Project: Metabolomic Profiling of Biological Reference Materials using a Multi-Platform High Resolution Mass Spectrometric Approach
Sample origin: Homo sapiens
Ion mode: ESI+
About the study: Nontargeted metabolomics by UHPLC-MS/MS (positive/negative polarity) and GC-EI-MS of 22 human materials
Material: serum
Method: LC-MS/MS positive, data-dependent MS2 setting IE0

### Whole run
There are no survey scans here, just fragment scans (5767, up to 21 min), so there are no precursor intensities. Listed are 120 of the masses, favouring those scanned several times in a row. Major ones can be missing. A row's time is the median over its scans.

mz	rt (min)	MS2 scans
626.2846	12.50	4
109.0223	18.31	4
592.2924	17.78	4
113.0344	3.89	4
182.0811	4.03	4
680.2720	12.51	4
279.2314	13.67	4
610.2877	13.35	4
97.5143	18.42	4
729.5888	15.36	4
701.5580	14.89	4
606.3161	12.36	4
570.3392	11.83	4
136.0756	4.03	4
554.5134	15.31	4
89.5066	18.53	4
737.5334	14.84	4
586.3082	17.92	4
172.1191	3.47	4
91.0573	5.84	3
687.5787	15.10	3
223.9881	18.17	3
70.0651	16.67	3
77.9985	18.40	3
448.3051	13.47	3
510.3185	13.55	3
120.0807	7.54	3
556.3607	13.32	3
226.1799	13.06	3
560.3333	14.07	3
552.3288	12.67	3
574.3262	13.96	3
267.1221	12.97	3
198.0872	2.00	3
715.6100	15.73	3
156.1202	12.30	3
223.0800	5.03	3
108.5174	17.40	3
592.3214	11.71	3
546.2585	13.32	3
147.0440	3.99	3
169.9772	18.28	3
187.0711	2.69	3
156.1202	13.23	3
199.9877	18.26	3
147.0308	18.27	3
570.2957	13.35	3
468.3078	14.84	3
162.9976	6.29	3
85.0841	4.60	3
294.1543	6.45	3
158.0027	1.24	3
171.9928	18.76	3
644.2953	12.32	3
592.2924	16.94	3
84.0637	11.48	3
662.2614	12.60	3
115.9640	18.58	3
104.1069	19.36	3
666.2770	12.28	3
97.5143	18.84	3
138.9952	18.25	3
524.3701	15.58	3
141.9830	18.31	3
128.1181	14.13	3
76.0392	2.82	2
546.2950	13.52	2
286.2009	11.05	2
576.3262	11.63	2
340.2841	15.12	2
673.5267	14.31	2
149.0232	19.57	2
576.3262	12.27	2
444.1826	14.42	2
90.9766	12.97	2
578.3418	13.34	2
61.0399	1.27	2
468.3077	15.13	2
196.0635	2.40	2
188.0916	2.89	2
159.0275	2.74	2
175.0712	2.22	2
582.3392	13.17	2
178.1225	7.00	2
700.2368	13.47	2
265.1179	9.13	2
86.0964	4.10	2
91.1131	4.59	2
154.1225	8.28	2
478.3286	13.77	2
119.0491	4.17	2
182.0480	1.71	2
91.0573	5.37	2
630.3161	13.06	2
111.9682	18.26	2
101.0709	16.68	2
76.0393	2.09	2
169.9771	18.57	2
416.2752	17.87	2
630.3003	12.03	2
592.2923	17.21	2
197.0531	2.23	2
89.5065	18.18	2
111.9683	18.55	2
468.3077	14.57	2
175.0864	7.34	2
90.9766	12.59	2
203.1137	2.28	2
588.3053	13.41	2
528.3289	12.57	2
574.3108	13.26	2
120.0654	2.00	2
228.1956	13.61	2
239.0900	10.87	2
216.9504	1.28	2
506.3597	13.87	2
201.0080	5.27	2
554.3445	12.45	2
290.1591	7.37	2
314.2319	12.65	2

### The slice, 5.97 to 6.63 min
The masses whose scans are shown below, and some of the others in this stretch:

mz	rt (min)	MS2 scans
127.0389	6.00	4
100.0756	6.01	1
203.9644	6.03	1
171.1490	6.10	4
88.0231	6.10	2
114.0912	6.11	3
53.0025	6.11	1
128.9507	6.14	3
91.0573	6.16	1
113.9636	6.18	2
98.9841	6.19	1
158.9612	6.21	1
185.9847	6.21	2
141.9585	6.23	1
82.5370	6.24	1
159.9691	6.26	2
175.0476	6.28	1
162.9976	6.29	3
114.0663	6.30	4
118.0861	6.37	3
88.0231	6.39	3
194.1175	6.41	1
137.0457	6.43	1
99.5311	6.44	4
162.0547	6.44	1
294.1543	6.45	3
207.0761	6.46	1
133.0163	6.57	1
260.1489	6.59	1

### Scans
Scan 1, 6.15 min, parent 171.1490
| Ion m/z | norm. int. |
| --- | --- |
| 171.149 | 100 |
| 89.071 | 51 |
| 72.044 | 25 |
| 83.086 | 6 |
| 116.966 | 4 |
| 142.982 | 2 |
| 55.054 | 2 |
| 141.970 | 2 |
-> C9H19N2O+; most likely C9H18N2O as [M+H]+. No structure assigned.
Candidates for C9H18N2O [M+H]+, with the chance of each: 3-Cyclohexyl-1,1-dimethylurea, CN(C)C(=O)NC1CCCCC1 (0.28); other (0.72)
Fragment ions: 72.044: C3H6NO+ loss of C6H13N; 83.086: C6H11+ loss of C3H8N2O; 89.071: C3H9N2O+ loss of C6H10; 171.149: C9H19N2O+ (precursor)

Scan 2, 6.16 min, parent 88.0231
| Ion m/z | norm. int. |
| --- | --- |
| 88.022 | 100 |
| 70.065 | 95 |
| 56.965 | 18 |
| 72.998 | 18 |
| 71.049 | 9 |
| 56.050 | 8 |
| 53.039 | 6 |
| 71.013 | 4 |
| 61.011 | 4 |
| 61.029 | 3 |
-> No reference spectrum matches. Formula: undetermined. Low-mass fragments fit 56.050 C3H6N+.

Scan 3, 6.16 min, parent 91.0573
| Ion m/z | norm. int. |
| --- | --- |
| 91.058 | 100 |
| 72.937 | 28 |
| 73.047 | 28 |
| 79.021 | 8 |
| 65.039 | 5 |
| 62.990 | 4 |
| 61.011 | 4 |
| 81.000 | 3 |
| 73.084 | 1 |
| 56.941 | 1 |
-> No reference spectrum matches. Formula: undetermined. Mass differences fit H2O to 73.047.

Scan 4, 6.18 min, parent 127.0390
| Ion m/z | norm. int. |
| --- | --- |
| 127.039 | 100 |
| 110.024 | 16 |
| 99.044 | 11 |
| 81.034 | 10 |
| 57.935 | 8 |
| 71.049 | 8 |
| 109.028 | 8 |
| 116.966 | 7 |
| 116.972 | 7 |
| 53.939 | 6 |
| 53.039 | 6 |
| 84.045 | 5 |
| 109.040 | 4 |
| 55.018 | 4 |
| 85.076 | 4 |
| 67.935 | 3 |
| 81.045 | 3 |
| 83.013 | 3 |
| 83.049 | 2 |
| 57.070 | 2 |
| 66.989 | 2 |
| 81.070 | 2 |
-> Composition C6H7O3+; not identified further.

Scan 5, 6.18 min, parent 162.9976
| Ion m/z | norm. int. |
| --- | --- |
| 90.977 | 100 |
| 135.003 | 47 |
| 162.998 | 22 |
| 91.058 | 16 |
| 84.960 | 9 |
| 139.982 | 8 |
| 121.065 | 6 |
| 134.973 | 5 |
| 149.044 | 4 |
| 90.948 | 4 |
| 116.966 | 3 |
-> Likely inorganic or metal-containing ion.

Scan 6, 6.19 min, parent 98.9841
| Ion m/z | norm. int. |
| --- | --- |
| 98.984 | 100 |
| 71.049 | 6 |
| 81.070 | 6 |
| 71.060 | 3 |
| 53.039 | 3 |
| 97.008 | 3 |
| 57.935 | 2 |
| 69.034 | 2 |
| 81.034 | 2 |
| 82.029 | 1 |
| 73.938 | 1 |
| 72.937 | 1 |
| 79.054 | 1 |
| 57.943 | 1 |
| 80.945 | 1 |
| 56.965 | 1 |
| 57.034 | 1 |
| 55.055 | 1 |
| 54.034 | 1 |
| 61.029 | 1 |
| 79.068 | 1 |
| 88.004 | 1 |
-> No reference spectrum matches. Formula: undetermined.

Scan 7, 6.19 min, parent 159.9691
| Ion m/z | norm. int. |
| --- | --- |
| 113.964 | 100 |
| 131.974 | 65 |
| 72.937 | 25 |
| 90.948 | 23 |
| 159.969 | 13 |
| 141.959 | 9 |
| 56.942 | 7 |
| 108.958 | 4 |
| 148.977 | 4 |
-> Likely inorganic or metal-containing ion.

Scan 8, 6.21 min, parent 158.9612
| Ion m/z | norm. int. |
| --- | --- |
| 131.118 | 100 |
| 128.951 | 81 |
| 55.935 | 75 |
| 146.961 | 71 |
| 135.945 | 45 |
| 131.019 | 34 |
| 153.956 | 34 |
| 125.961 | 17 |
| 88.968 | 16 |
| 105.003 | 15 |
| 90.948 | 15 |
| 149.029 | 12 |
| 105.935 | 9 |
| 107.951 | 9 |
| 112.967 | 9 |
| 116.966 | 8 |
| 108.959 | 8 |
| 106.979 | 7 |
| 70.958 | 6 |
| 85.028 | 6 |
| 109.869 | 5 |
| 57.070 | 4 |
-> Likely inorganic or metal-containing ion.

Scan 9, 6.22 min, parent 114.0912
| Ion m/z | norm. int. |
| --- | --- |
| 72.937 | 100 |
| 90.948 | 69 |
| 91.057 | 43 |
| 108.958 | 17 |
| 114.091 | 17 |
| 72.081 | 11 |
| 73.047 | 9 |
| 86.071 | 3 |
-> Composition C6H12NO+; not identified further. Another ion of the same compound would help confirm this. Some main peaks are unassigned, so the spectrum may be mixed.

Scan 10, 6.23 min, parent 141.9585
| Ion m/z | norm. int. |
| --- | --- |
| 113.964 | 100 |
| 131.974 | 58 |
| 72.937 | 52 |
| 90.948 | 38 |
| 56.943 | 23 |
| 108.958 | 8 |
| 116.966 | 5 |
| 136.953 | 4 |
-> Likely inorganic or metal-containing ion.

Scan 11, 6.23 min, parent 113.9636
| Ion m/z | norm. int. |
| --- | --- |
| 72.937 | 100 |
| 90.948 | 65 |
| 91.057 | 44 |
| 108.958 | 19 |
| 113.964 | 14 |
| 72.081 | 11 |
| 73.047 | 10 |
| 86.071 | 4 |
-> Reads as iron adduct ion (FeC2H4NO+).

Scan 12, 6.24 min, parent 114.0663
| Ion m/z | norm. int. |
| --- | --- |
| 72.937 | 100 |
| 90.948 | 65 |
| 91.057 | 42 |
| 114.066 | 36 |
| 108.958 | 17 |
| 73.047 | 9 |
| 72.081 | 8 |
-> Tentative composition C4H8N3O+. The call may need more than this one scan. Some main peaks are unassigned, so the spectrum may be mixed.

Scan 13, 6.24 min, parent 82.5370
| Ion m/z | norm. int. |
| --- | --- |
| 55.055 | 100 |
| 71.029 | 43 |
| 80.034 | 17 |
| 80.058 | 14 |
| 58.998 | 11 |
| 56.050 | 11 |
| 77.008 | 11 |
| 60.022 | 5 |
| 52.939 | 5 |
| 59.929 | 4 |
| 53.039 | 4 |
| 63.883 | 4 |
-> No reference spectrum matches. Formula: undetermined.

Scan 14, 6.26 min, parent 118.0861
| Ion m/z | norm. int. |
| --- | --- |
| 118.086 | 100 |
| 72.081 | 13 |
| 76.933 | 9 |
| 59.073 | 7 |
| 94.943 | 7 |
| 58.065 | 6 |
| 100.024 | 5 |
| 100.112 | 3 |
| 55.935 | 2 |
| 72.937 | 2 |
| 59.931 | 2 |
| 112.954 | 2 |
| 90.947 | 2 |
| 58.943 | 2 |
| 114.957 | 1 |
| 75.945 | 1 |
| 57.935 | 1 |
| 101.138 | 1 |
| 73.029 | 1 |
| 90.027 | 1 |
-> Composition C5H12NO2+; not identified further.

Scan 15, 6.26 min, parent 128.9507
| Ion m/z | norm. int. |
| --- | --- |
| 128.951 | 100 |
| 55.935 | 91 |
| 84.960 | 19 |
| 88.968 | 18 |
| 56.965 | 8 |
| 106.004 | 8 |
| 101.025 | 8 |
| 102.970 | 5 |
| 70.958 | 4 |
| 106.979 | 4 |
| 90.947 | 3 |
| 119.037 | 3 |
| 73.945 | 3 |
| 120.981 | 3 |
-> Likely inorganic or metal-containing ion.

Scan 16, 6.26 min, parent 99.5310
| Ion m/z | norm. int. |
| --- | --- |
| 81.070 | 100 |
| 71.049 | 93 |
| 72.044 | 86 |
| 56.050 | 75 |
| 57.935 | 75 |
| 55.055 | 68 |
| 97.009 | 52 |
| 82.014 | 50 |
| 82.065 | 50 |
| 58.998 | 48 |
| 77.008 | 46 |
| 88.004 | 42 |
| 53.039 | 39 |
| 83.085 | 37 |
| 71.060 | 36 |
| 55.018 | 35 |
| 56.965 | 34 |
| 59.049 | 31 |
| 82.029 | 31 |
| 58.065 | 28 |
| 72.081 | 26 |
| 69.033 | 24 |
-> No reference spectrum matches. Formula: undetermined.

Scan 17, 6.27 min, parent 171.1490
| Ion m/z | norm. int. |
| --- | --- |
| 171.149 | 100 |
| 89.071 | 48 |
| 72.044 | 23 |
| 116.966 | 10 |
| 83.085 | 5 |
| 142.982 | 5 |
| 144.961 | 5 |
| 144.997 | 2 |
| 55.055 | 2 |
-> C9H19N2O+; most likely C9H18N2O as [M+H]+. No structure assigned.
Candidates for C9H18N2O [M+H]+, with the chance of each: 3-Cyclohexyl-1,1-dimethylurea, CN(C)C(=O)NC1CCCCC1 (0.27); other (0.73)
Fragment ions: 72.044: C3H6NO+ loss of C6H13N; 83.085: C6H11+ loss of C3H8N2O; 89.071: C3H9N2O+ loss of C6H10; 171.149: C9H19N2O+ (precursor)

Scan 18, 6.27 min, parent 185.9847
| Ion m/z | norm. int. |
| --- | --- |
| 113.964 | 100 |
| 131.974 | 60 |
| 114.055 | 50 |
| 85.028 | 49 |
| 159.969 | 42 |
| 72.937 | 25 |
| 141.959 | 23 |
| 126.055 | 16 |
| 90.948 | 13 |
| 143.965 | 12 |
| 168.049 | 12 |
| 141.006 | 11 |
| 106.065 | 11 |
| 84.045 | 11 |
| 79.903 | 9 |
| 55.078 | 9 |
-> Reads as iron adduct ion (FeC5H8NO3+).

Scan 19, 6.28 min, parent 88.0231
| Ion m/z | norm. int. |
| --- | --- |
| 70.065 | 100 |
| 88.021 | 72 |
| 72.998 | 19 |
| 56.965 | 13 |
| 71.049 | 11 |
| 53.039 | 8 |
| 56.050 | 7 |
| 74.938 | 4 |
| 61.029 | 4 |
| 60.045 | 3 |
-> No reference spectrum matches. Formula: undetermined. Low-mass fragments fit 56.050 C3H6N+.

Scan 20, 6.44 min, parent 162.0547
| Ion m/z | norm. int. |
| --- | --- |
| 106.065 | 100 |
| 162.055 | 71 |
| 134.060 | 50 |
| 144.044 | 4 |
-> Composition C9H8NO2+; not identified further.
Candidates for C9H7NO2 [M+H]+, with the chance of each: 1-Methylisatin, CN1C(=O)C(=O)c2ccccc21 (0.41); Cn1c2occc2c2ccoc21 (0.03); other (0.56)
Fragment ions: 106.065: C7H8N+ loss of C2O2; 134.060: C8H8NO+ loss of CO; 162.055: C9H8NO2+ (precursor)

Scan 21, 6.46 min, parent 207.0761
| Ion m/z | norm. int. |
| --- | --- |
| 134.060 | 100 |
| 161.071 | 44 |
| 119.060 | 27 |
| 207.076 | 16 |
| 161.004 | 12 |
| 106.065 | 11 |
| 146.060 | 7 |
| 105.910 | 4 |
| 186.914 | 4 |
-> C10H11N2O3+; most likely C10H10N2O3 as [M+H]+. No structure assigned.
Candidates for C10H10N2O3 [M+H]+, with the chance of each: 2-amino-3-(2,1-benzoxazol-3-yl)propanoic acid, NC(Cc1onc2ccccc12)C(=O)O (0.50); other (0.50)
Fragment ions: 106.065: C7H8N+ loss of C3H3NO3; 119.060: C7H7N2+ loss of C3H4O3; 134.060: C8H8NO+ loss of C2H3NO2; 146.060: C9H8NO+ loss of CH3NO2; 161.071: C9H9N2O+ loss of CH2O2; 207.076: C10H11N2O3+ (precursor)

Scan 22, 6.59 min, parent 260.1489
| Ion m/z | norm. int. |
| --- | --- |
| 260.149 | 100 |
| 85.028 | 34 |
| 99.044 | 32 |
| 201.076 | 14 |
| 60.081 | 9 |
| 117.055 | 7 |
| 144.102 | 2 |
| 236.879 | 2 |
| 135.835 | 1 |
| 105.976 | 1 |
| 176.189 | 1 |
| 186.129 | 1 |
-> acylcarnitine; CAR 5:1;O; C12H21NO5; [M+H]+.
Fragment ions: 60.081: C3H10N+; 85.028: C4H5O2+ loss of C8H17NO3; 99.044: C5H7O2+ loss of C7H15NO3; 117.055: C5H9O3+ loss of C7H13NO2; 144.102: C7H14NO2+ loss of C5H8O3; 201.076: C9H13O5+ loss of C3H9N; 260.149: C12H22NO5+ (precursor)

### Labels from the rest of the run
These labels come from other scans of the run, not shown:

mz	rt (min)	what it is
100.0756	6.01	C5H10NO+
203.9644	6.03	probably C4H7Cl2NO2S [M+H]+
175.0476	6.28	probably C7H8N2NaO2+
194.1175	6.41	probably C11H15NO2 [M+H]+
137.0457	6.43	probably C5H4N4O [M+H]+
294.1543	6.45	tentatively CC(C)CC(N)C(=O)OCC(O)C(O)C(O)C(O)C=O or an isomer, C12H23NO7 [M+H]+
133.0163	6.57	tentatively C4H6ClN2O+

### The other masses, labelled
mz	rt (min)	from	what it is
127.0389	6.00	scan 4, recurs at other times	probably C6H7O3+ (perhaps background, or a peak's tail)
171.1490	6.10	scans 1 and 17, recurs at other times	probably C9H18N2O [M+H]+ (perhaps background, or a peak's tail)
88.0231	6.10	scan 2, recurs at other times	unknown (perhaps background, or a peak's tail)
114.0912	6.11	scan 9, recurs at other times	probably C6H12NO+ (the spectrum may be mixed) (perhaps background, or a peak's tail)
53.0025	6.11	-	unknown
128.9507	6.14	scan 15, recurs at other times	probably an inorganic or metal-containing ion (perhaps background, or a peak's tail)
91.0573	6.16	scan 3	unknown
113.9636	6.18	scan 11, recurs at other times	probably an iron adduct ion (perhaps background, or a peak's tail)
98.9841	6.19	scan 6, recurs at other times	unknown (perhaps background, or a peak's tail)
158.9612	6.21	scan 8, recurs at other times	probably an inorganic or metal-containing ion (perhaps background, or a peak's tail)
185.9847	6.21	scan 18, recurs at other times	probably an iron adduct ion (perhaps background, or a peak's tail)
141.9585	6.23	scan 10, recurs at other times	probably an inorganic or metal-containing ion (perhaps background, or a peak's tail)
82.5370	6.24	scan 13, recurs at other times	unknown (perhaps background, or a peak's tail)
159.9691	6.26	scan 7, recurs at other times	probably an inorganic or metal-containing ion (perhaps background, or a peak's tail)
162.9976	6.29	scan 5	probably an inorganic or metal-containing ion
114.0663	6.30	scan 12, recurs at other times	tentatively C4H8N3O+ (the spectrum may be mixed) (perhaps background, or a peak's tail)
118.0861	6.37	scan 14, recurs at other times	probably C5H12NO2+ (perhaps background, or a peak's tail)
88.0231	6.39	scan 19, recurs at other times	unknown (perhaps background, or a peak's tail)
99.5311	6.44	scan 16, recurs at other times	unknown (perhaps background, or a peak's tail)
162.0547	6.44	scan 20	C9H8NO2+
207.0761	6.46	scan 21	probably C10H10N2O3 [M+H]+
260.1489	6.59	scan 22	CAR 5:1;O, C12H21NO5 [M+H]+